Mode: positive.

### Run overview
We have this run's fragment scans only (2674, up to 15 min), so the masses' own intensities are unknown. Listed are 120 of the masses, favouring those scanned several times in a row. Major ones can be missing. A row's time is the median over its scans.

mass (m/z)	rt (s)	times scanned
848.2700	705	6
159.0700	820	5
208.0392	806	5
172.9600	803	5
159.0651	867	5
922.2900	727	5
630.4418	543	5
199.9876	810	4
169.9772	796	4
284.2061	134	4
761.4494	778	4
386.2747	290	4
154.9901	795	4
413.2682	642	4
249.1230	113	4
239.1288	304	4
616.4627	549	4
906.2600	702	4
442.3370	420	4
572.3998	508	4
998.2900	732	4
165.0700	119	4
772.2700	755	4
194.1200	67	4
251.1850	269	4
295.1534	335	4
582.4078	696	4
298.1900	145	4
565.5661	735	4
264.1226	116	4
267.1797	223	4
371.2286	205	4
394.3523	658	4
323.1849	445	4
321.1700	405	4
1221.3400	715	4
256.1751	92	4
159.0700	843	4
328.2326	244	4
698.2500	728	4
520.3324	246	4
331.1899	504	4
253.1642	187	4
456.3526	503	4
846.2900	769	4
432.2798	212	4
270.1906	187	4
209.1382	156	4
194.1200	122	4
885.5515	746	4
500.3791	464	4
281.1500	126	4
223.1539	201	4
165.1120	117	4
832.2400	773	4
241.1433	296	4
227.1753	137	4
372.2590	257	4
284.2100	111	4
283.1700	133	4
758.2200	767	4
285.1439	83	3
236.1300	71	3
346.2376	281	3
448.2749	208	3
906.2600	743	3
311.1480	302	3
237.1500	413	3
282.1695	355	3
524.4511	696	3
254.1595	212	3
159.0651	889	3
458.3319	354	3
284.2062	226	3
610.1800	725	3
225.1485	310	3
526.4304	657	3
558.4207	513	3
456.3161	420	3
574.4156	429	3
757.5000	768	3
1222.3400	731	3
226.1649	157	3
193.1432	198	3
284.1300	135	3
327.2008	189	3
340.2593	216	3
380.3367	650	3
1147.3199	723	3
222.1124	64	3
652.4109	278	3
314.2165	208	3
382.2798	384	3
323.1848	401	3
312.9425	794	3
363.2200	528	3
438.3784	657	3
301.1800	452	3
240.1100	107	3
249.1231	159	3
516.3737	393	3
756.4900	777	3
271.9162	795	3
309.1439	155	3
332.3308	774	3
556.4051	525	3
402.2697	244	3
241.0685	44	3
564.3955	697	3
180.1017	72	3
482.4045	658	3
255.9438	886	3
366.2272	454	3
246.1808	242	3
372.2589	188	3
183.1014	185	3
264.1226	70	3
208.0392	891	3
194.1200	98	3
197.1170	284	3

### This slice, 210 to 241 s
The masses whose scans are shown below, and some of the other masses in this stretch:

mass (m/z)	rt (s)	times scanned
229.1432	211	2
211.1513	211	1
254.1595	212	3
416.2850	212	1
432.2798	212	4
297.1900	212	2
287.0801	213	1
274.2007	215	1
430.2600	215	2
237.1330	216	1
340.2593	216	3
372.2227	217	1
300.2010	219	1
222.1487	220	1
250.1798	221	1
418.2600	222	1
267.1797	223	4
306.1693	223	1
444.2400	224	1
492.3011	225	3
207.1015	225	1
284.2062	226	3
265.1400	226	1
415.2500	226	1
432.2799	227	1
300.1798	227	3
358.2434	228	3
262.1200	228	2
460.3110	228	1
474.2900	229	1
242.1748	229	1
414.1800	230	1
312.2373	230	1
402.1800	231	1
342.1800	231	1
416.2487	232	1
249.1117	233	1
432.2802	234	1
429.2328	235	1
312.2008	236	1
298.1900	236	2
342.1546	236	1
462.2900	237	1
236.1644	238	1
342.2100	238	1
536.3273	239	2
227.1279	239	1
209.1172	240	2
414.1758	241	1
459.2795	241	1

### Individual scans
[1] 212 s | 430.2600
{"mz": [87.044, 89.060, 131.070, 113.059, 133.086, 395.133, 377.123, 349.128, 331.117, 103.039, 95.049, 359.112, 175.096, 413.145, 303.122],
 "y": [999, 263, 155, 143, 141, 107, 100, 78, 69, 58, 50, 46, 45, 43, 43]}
By mass alone: 131.070 C6H11O3+, 113.059 C6H9O2+, 103.039 C4H7O3+, 89.060 C4H9O2+, 87.044 C4H7O2+.

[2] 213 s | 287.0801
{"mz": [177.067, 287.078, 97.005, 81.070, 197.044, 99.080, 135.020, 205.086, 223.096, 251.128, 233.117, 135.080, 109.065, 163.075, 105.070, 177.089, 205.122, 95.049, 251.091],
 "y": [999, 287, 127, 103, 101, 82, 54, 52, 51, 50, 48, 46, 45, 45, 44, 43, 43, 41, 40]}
Likely CCC1(COP(C)(=O)OC)COP(C)(=O)OC1 (C9H20O6P2, [M+H]+). Class: Organooxygen compounds. A better scan would help confirm this.
Candidates for C9H20O6P2 [M+H]+, with the chance of each:
- CCC1(COP(C)(=O)OC)COP(C)(=O)OC1, p=73%
- none of these, p=27%
Peaks:
- 81.070: C6H9+
- 95.049: C6H7O+
- 97.005: CH6O3P+
- 99.080: C6H11O+
- 105.070: C8H9+
- 109.065: C7H9O+
- 135.020: C4H8O3P+
- 135.080: C9H11O+
- 177.067: C7H14O3P+
- 287.078: precursor

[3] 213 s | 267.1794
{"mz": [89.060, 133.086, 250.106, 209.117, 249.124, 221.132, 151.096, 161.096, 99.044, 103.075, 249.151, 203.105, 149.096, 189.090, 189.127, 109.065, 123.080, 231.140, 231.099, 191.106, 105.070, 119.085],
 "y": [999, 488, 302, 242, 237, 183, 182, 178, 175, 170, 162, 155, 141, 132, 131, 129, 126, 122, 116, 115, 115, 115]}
By mass alone: 151.096 C6H15O4+, 149.096 C10H13O+, 119.085 C9H11+, 109.065 C7H9O+, 105.070 C8H9+, 103.075 C5H11O2+, 89.060 C4H9O2+.

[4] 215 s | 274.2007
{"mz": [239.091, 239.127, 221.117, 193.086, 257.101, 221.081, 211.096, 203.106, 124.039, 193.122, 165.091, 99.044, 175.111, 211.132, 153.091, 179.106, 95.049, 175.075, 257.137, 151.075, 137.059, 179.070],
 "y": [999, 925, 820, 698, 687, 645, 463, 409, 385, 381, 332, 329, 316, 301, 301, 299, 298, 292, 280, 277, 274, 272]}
Composition C14H28NO4+; not identified further.

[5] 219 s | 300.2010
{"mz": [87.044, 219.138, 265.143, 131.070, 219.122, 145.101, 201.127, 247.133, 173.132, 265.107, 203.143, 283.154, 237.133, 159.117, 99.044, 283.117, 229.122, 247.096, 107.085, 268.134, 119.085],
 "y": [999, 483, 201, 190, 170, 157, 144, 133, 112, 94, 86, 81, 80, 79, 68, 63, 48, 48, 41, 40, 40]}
[M+NH4]+ of C12H26O7; best candidate, uncertain: Hexaethylene glycol, OCCOCCOCCOCCOCCOCCO. A better scan would help confirm this.
Candidates for C12H26O7 [M+NH4]+, with the chance of each:
- Hexaethylene glycol, OCCOCCOCCOCCOCCOCCO, p=57%
- none of these, p=43%
Peaks:
- 87.044: C4H7O2+
- 99.044: C5H7O2+
- 107.085: C8H11+
- 119.085: C9H11+
- 131.070: C6H11O3+
- 219.122: C10H19O5+
- 237.133: C10H21O6+

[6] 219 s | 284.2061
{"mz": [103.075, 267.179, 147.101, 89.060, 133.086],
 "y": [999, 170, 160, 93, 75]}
[M+NH4]+ of C12H26O6; best candidate, uncertain: 2,5,8,11,14,17-Hexaoxaoctadecane, COCCOCCOCCOCCOCCOC. Class: Organooxygen compounds.
Candidates for C12H26O6 [M+NH4]+, with the chance of each:
- 2,5,8,11,14,17-Hexaoxaoctadecane, COCCOCCOCCOCCOCCOC, p=53%
- none of these, p=47%
Peaks:
- 89.060: C4H9O2+
- 103.075: C5H11O2+
- 147.101: C7H15O3+
- 267.179: C12H27O6+ loss of NH3

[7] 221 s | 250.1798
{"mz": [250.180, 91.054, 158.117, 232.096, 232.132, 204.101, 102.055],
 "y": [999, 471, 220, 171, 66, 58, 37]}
By mass alone: 158.117 C8H16NO2+, 102.055 C4H8NO2+, 91.054 C7H7+.

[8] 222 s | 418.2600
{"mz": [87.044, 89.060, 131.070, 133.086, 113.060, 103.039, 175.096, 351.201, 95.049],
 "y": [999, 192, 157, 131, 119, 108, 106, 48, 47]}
By mass alone: 131.070 C6H11O3+, 113.060 C6H9O2+, 103.039 C4H7O3+, 89.060 C4H9O2+, 87.044 C4H7O2+.

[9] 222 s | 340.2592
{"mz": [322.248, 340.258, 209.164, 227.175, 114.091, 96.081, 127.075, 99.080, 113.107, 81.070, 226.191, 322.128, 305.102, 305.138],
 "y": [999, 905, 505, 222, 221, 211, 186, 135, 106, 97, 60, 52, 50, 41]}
[M+H]+ of C18H33N3O3; best candidate, uncertain: O=C1CCCCCNC(=O)CCCCCNC(=O)CCCCCN1. Class: Lactams.
Candidates, with the chance of each:
- O=C1CCCCCNC(=O)CCCCCNC(=O)CCCCCN1 as [M+H]+, p=67%
- 6-[6-(6-aminohexanoylamino)hexanoylamino]hexanoic acid, NCCCCCC(=O)NCCCCCC(=O)NCCCCCC(=O)O as [M+H-H2O]+, p=3%
- none of these, p=30%
Peaks:
- 81.070: C6H9+
- 96.081: C6H10N+
- 99.080: C6H11O+
- 113.107: C6H13N2+
- 114.091: C6H12NO+
- 127.075: C7H11O2+
- 209.164: C12H21N2O+
- 226.191: C12H24N3O+
- 227.175: C12H23N2O2+
- 322.248: C18H32N3O2+ loss of H2O
- 340.258: precursor

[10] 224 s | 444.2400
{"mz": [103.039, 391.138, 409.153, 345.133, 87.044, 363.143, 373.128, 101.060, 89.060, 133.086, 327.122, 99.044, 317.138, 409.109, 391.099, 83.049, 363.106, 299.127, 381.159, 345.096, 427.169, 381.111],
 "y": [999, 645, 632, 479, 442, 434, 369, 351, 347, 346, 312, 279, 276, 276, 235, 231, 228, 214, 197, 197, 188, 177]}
By mass alone: 103.039 C4H7O3+, 101.060 C5H9O2+, 99.044 C5H7O2+, 89.060 C4H9O2+, 87.044 C4H7O2+, 83.049 C5H7O+.

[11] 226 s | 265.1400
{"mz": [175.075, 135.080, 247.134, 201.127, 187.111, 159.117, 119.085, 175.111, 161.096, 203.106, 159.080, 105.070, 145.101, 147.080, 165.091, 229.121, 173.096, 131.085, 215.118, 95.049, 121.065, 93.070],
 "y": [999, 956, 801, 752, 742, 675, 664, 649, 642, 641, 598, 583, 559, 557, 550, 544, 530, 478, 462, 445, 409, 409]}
By mass alone: 95.049 C6H7O+, 93.070 C7H9+.

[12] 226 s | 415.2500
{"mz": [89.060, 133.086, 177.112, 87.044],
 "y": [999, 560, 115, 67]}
By mass alone: 89.060 C4H9O2+, 87.044 C4H7O2+. Tentative formulas, best first: C22H39O5S+, score 0.21.

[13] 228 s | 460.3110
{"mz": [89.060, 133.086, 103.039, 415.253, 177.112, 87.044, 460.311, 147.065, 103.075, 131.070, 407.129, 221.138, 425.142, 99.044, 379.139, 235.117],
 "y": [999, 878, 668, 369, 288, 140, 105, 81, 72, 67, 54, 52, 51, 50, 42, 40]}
Tentatively OCCOCCOCCOCCOCCCCOCCOCCOCCOCCO or a related isomer (C20H42O10, [M+NH4]+). Class: Organooxygen compounds.
Peaks:
- 87.044: C4H7O2+
- 89.060: C4H9O2+
- 99.044: C5H7O2+
- 103.039: C4H7O3+
- 103.075: C5H11O2+
- 131.070: C6H11O3+
- 147.065: C6H11O4+
- 177.112: C8H17O4+
- 221.138: C10H21O5+
- 235.117: C10H19O6+
- 415.253: C18H39O10+ loss of C2H7N
- 460.311: precursor

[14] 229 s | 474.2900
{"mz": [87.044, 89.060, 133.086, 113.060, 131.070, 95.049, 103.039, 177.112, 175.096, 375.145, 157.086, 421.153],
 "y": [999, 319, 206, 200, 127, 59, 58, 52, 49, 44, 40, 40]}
C20H44NO11+; most likely C20H40O11 as [M+NH4]+. No structure assigned.
Peaks:
- 87.044: C4H7O2+
- 89.060: C4H9O2+
- 95.049: C6H7O+
- 103.039: C4H7O3+
- 113.060: C6H9O2+
- 131.070: C6H11O3+
- 157.086: C8H13O3+
- 175.096: C8H15O4+
- 177.112: C8H17O4+

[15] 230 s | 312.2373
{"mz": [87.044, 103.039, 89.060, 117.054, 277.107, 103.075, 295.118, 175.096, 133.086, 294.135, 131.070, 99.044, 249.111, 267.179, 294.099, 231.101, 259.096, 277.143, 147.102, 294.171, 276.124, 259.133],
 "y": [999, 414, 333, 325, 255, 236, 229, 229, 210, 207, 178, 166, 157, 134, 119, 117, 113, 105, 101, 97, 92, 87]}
Best ion formula, uncertain: C14H34NO6+.
Peaks:
- 87.044: C4H7O2+
- 89.060: C4H9O2+
- 99.044: C5H7O2+
- 103.039: C4H7O3+
- 103.075: C5H11O2+
- 117.054: C5H9O3+
- 131.070: C6H11O3+
- 147.102: C7H15O3+
- 267.179: C12H27O6+ loss of C2H7N

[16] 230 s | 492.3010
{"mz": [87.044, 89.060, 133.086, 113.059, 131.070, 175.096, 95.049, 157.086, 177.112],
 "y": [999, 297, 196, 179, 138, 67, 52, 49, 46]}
Tentatively OCCOCCOCCOCCOCCOOCCOCCOCCOCCOCCO or a related isomer (C20H42O12, [M+NH4]+). Class: Organooxygen compounds.
Candidates for C20H42O12 [M+NH4]+, with the chance of each:
- OCCOCCOCCOCCOCCOOCCOCCOCCOCCOCCO, p=20%
- none of these, p=80%
Peaks:
- 87.044: C4H7O2+
- 89.060: C4H9O2+
- 95.049: C6H7O+
- 113.059: C6H9O2+
- 131.070: C6H11O3+
- 157.086: C8H13O3+
- 175.096: C8H15O4+
- 177.112: C8H17O4+

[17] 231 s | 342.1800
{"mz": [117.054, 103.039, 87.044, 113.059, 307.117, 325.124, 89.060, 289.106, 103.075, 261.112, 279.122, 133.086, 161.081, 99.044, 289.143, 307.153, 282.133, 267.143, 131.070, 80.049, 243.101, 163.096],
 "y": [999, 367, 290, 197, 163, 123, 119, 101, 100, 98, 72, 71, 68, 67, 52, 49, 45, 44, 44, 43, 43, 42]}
By mass alone: 161.081 C7H13O4+, 117.054 C5H9O3+, 113.059 C6H9O2+, 103.075 C5H11O2+, 103.039 C4H7O3+, 99.044 C5H7O2+, 89.060 C4H9O2+, 87.044 C4H7O2+.

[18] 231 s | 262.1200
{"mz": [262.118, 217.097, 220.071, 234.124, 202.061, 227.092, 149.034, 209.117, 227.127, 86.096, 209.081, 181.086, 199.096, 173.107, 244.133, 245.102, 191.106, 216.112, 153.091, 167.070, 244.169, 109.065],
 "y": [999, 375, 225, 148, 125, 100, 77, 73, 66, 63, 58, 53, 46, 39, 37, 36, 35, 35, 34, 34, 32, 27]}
By mass alone: 173.107 C11H13N2+, 167.070 C9H11O3+, 109.065 C7H9O+, 86.096 C5H12N+.

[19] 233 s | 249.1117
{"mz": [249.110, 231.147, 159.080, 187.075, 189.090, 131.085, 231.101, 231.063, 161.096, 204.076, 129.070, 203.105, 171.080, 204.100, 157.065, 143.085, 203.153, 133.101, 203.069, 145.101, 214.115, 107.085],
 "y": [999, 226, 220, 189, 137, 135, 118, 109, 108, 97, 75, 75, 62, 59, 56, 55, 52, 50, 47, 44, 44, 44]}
Composition C14H17O4+; not identified further.
Peaks:
- 107.085: C8H11+
- 129.070: C10H9+
- 131.085: C10H11+
- 143.085: C11H11+
- 157.065: C11H9O+ loss of C3H8O3
- 159.080: C11H11O+ loss of C3H6O3
- 161.096: C11H13O+ loss of C3H4O3
- 171.080: C12H11O+ loss of C2H6O3
- 187.075: C12H11O2+ loss of C2H6O2
- 189.090: C12H13O2+ loss of C2H4O2
- 231.101: C14H15O3+ loss of H2O
- 249.110: precursor

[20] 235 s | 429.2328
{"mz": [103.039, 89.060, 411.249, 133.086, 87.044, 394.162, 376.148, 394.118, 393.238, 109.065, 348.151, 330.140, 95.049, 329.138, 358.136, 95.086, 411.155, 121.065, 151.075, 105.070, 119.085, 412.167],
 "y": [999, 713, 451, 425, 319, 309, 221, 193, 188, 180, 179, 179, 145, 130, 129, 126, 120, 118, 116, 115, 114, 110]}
Best ion formula, uncertain: C18H37O11+.
Peaks:
- 87.044: C4H7O2+
- 89.060: C4H9O2+
- 95.049: C6H7O+
- 95.086: C7H11+
- 103.039: C4H7O3+
- 105.070: C8H9+
- 109.065: C7H9O+
- 119.085: C9H11+
- 121.065: C8H9O+
- 151.075: C9H11O2+

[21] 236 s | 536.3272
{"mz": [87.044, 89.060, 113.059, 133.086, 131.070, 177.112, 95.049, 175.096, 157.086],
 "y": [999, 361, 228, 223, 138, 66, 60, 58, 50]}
C22H50NO13+; most likely C22H46O13 as [M+NH4]+. No structure assigned. Class: Organooxygen compounds.
Peaks:
- 87.044: C4H7O2+
- 89.060: C4H9O2+
- 95.049: C6H7O+
- 113.059: C6H9O2+
- 131.070: C6H11O3+
- 157.086: C8H13O3+
- 175.096: C8H15O4+
- 177.112: C8H17O4+

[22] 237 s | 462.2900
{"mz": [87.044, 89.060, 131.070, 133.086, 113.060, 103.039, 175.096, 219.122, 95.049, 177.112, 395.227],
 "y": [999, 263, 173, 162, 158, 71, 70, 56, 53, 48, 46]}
C19H44NO11+; most likely C19H40O11 as [M+NH4]+. No structure assigned. Class: Organooxygen compounds.
Candidates for C19H40O11 [M+NH4]+, with the chance of each:
- COC(O)COCCOCCOCCOCCOCCOCCOCCOCCO, p=18%
- OCCOCCOCCOCCOCCOCCOCCOCCOCCOCO, p=5%
- none of these, p=77%
Peaks:
- 87.044: C4H7O2+
- 89.060: C4H9O2+
- 95.049: C6H7O+
- 103.039: C4H7O3+
- 113.060: C6H9O2+
- 131.070: C6H11O3+
- 175.096: C8H15O4+
- 177.112: C8H17O4+
- 219.122: C10H19O5+
- 395.227: C18H35O9+

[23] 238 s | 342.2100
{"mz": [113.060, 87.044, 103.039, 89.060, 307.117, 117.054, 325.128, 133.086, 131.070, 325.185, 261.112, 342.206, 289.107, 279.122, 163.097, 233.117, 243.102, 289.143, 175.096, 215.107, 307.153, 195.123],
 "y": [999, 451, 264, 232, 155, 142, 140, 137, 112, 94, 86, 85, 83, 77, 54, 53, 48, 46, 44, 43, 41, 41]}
By mass alone: 131.070 C6H11O3+, 117.054 C5H9O3+, 113.060 C6H9O2+, 103.039 C4H7O3+, 89.060 C4H9O2+, 87.044 C4H7O2+.

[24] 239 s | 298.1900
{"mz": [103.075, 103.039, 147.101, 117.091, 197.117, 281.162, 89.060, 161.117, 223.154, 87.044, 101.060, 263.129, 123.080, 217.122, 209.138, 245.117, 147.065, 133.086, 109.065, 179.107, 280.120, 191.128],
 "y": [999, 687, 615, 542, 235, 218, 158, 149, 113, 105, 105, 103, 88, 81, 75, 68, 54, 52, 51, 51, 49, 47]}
By mass alone: 161.117 C8H17O3+, 147.101 C7H15O3+, 123.080 C8H11O+, 117.091 C6H13O2+, 109.065 C7H9O+, 103.075 C5H11O2+, 89.060 C4H9O2+, 87.044 C4H7O2+.

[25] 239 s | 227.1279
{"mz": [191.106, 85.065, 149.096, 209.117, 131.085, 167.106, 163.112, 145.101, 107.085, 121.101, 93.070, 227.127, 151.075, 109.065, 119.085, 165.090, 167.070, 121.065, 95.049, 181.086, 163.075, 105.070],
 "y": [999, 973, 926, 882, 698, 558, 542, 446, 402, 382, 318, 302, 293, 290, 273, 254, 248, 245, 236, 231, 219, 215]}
Likely 12-hydroxyjasmonic acid, O=C(O)CC1CCC(=O)C1CC=CCCO (C12H18O4, [M+H]+). Class: Fatty Acyls.
Candidates for C12H18O4 [M+H]+, with the chance of each:
- 12-hydroxyjasmonic acid, O=C(O)CC1CCC(=O)C1CC=CCCO, p=84%
- 5-[2-(5-acetyloxolan-2-yl)ethyl]oxolan-2-one, CC(=O)C1CCC(CCC2CCC(=O)O2)O1, p=3%
- none of these, p=13%
Peaks:
- 85.065: C5H9O+
- 93.070: C7H9+
- 95.049: C6H7O+
- 105.070: C8H9+
- 107.085: C8H11+
- 109.065: C7H9O+
- 119.085: C9H11+
- 121.065: C8H9O+
- 131.085: C10H11+
- 149.096: C10H13O+ loss of C2H6O3
- 151.075: C9H11O2+ loss of C3H8O2
- 163.075: C10H11O2+
- 163.112: C11H15O+ loss of CH2O2 + H2O
- 165.090: C10H13O2+ loss of C2H6O2
- 167.070: C9H11O3+ loss of C3H8O
- 167.106: C10H15O2+ loss of C2H4O2
- 181.086: C10H13O3+ loss of C2H6O
- 191.106: C12H15O2+ loss of 2 H2O
- 209.117: C12H17O3+ loss of H2O
- 227.127: precursor

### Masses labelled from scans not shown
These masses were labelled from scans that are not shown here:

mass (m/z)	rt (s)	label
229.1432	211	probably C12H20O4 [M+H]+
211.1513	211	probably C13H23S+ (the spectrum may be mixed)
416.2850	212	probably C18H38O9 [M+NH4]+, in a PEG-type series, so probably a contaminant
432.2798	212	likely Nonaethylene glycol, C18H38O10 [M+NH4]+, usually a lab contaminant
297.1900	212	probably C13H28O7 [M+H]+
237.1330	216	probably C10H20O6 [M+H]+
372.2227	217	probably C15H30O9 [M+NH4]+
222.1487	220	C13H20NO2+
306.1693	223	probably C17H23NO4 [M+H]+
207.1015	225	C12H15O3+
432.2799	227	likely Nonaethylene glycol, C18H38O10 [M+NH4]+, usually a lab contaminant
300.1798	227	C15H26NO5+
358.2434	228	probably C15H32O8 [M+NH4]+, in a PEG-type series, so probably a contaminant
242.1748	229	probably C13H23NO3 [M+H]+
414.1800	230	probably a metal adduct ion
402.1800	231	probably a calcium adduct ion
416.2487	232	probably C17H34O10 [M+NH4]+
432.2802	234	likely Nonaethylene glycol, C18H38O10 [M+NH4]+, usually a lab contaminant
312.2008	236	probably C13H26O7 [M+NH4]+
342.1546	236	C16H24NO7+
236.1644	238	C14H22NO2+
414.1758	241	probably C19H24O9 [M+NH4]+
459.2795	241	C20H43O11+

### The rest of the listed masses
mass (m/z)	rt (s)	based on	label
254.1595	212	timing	probably [M+NH4]+ of the molecule that gives 237.1330 (C10H20O6)
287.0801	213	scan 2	likely CCC1(COP(C)(=O)OC)COP(C)(=O)OC1, C9H20O6P2 [M+H]+, usually a lab contaminant
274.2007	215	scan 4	probably C14H28NO4+
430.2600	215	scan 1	unlabelled
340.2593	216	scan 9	tentatively O=C1CCCCCNC(=O)CCCCCNC(=O)CCCCCN1, C18H33N3O3 [M+H]+, usually a lab contaminant
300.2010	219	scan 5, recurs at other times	tentatively Hexaethylene glycol, C12H26O7 [M+NH4]+, usually a lab contaminant (perhaps background, or a peak's tail)
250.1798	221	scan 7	unlabelled
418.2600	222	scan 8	unlabelled
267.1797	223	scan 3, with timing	probably [M+H]+ of the molecule that gives 284.2062 (tentatively 2,5,8,11,14,17-Hexaoxaoctadecane), usually a lab contaminant
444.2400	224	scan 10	unlabelled
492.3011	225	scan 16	tentatively OCCOCCOCCOCCOCCOOCCOCCOCCOCCOCCO or an isomer, C20H42O12 [M+NH4]+, usually a lab contaminant
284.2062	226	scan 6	tentatively 2,5,8,11,14,17-Hexaoxaoctadecane, C12H26O6 [M+NH4]+, usually a lab contaminant
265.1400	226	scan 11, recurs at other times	unlabelled (perhaps background, or a peak's tail)
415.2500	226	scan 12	unlabelled
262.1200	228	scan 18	unlabelled
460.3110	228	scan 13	tentatively OCCOCCOCCOCCOCCCCOCCOCCOCCOCCO or an isomer, C20H42O10 [M+NH4]+, usually a lab contaminant
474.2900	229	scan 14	probably C20H40O11 [M+NH4]+
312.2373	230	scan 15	tentatively C14H34NO6+
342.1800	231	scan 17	unlabelled
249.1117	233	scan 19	C14H17O4+
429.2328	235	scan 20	tentatively C18H37O11+
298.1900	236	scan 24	unlabelled
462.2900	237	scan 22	probably C19H40O11 [M+NH4]+
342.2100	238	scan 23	unlabelled
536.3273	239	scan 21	probably C22H46O13 [M+NH4]+, in a PEG-type series, so probably a contaminant
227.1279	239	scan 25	likely 12-hydroxyjasmonic acid, C12H18O4 [M+H]+
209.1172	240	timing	probably [M+H-H2O]+ of the molecule that gives 227.1279 (likely 12-hydroxyjasmonic acid)

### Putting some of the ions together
- At 216 s, 2 masses probably come from one molecule, C10H20O6: 237.1330 [M+H]+ and 254.1595 [M+NH4]+.
- At 226 s, 2 masses probably come from one molecule, tentatively 2,5,8,11,14,17-Hexaoxaoctadecane (C12H26O6), usually a lab contaminant: 284.2062 [M+NH4]+ and 267.1797 [M+H]+.
- At 239 s, 2 masses probably come from one molecule, likely 12-hydroxyjasmonic acid (C12H18O4): 227.1279 [M+H]+ and 209.1172 [M+H-H2O]+.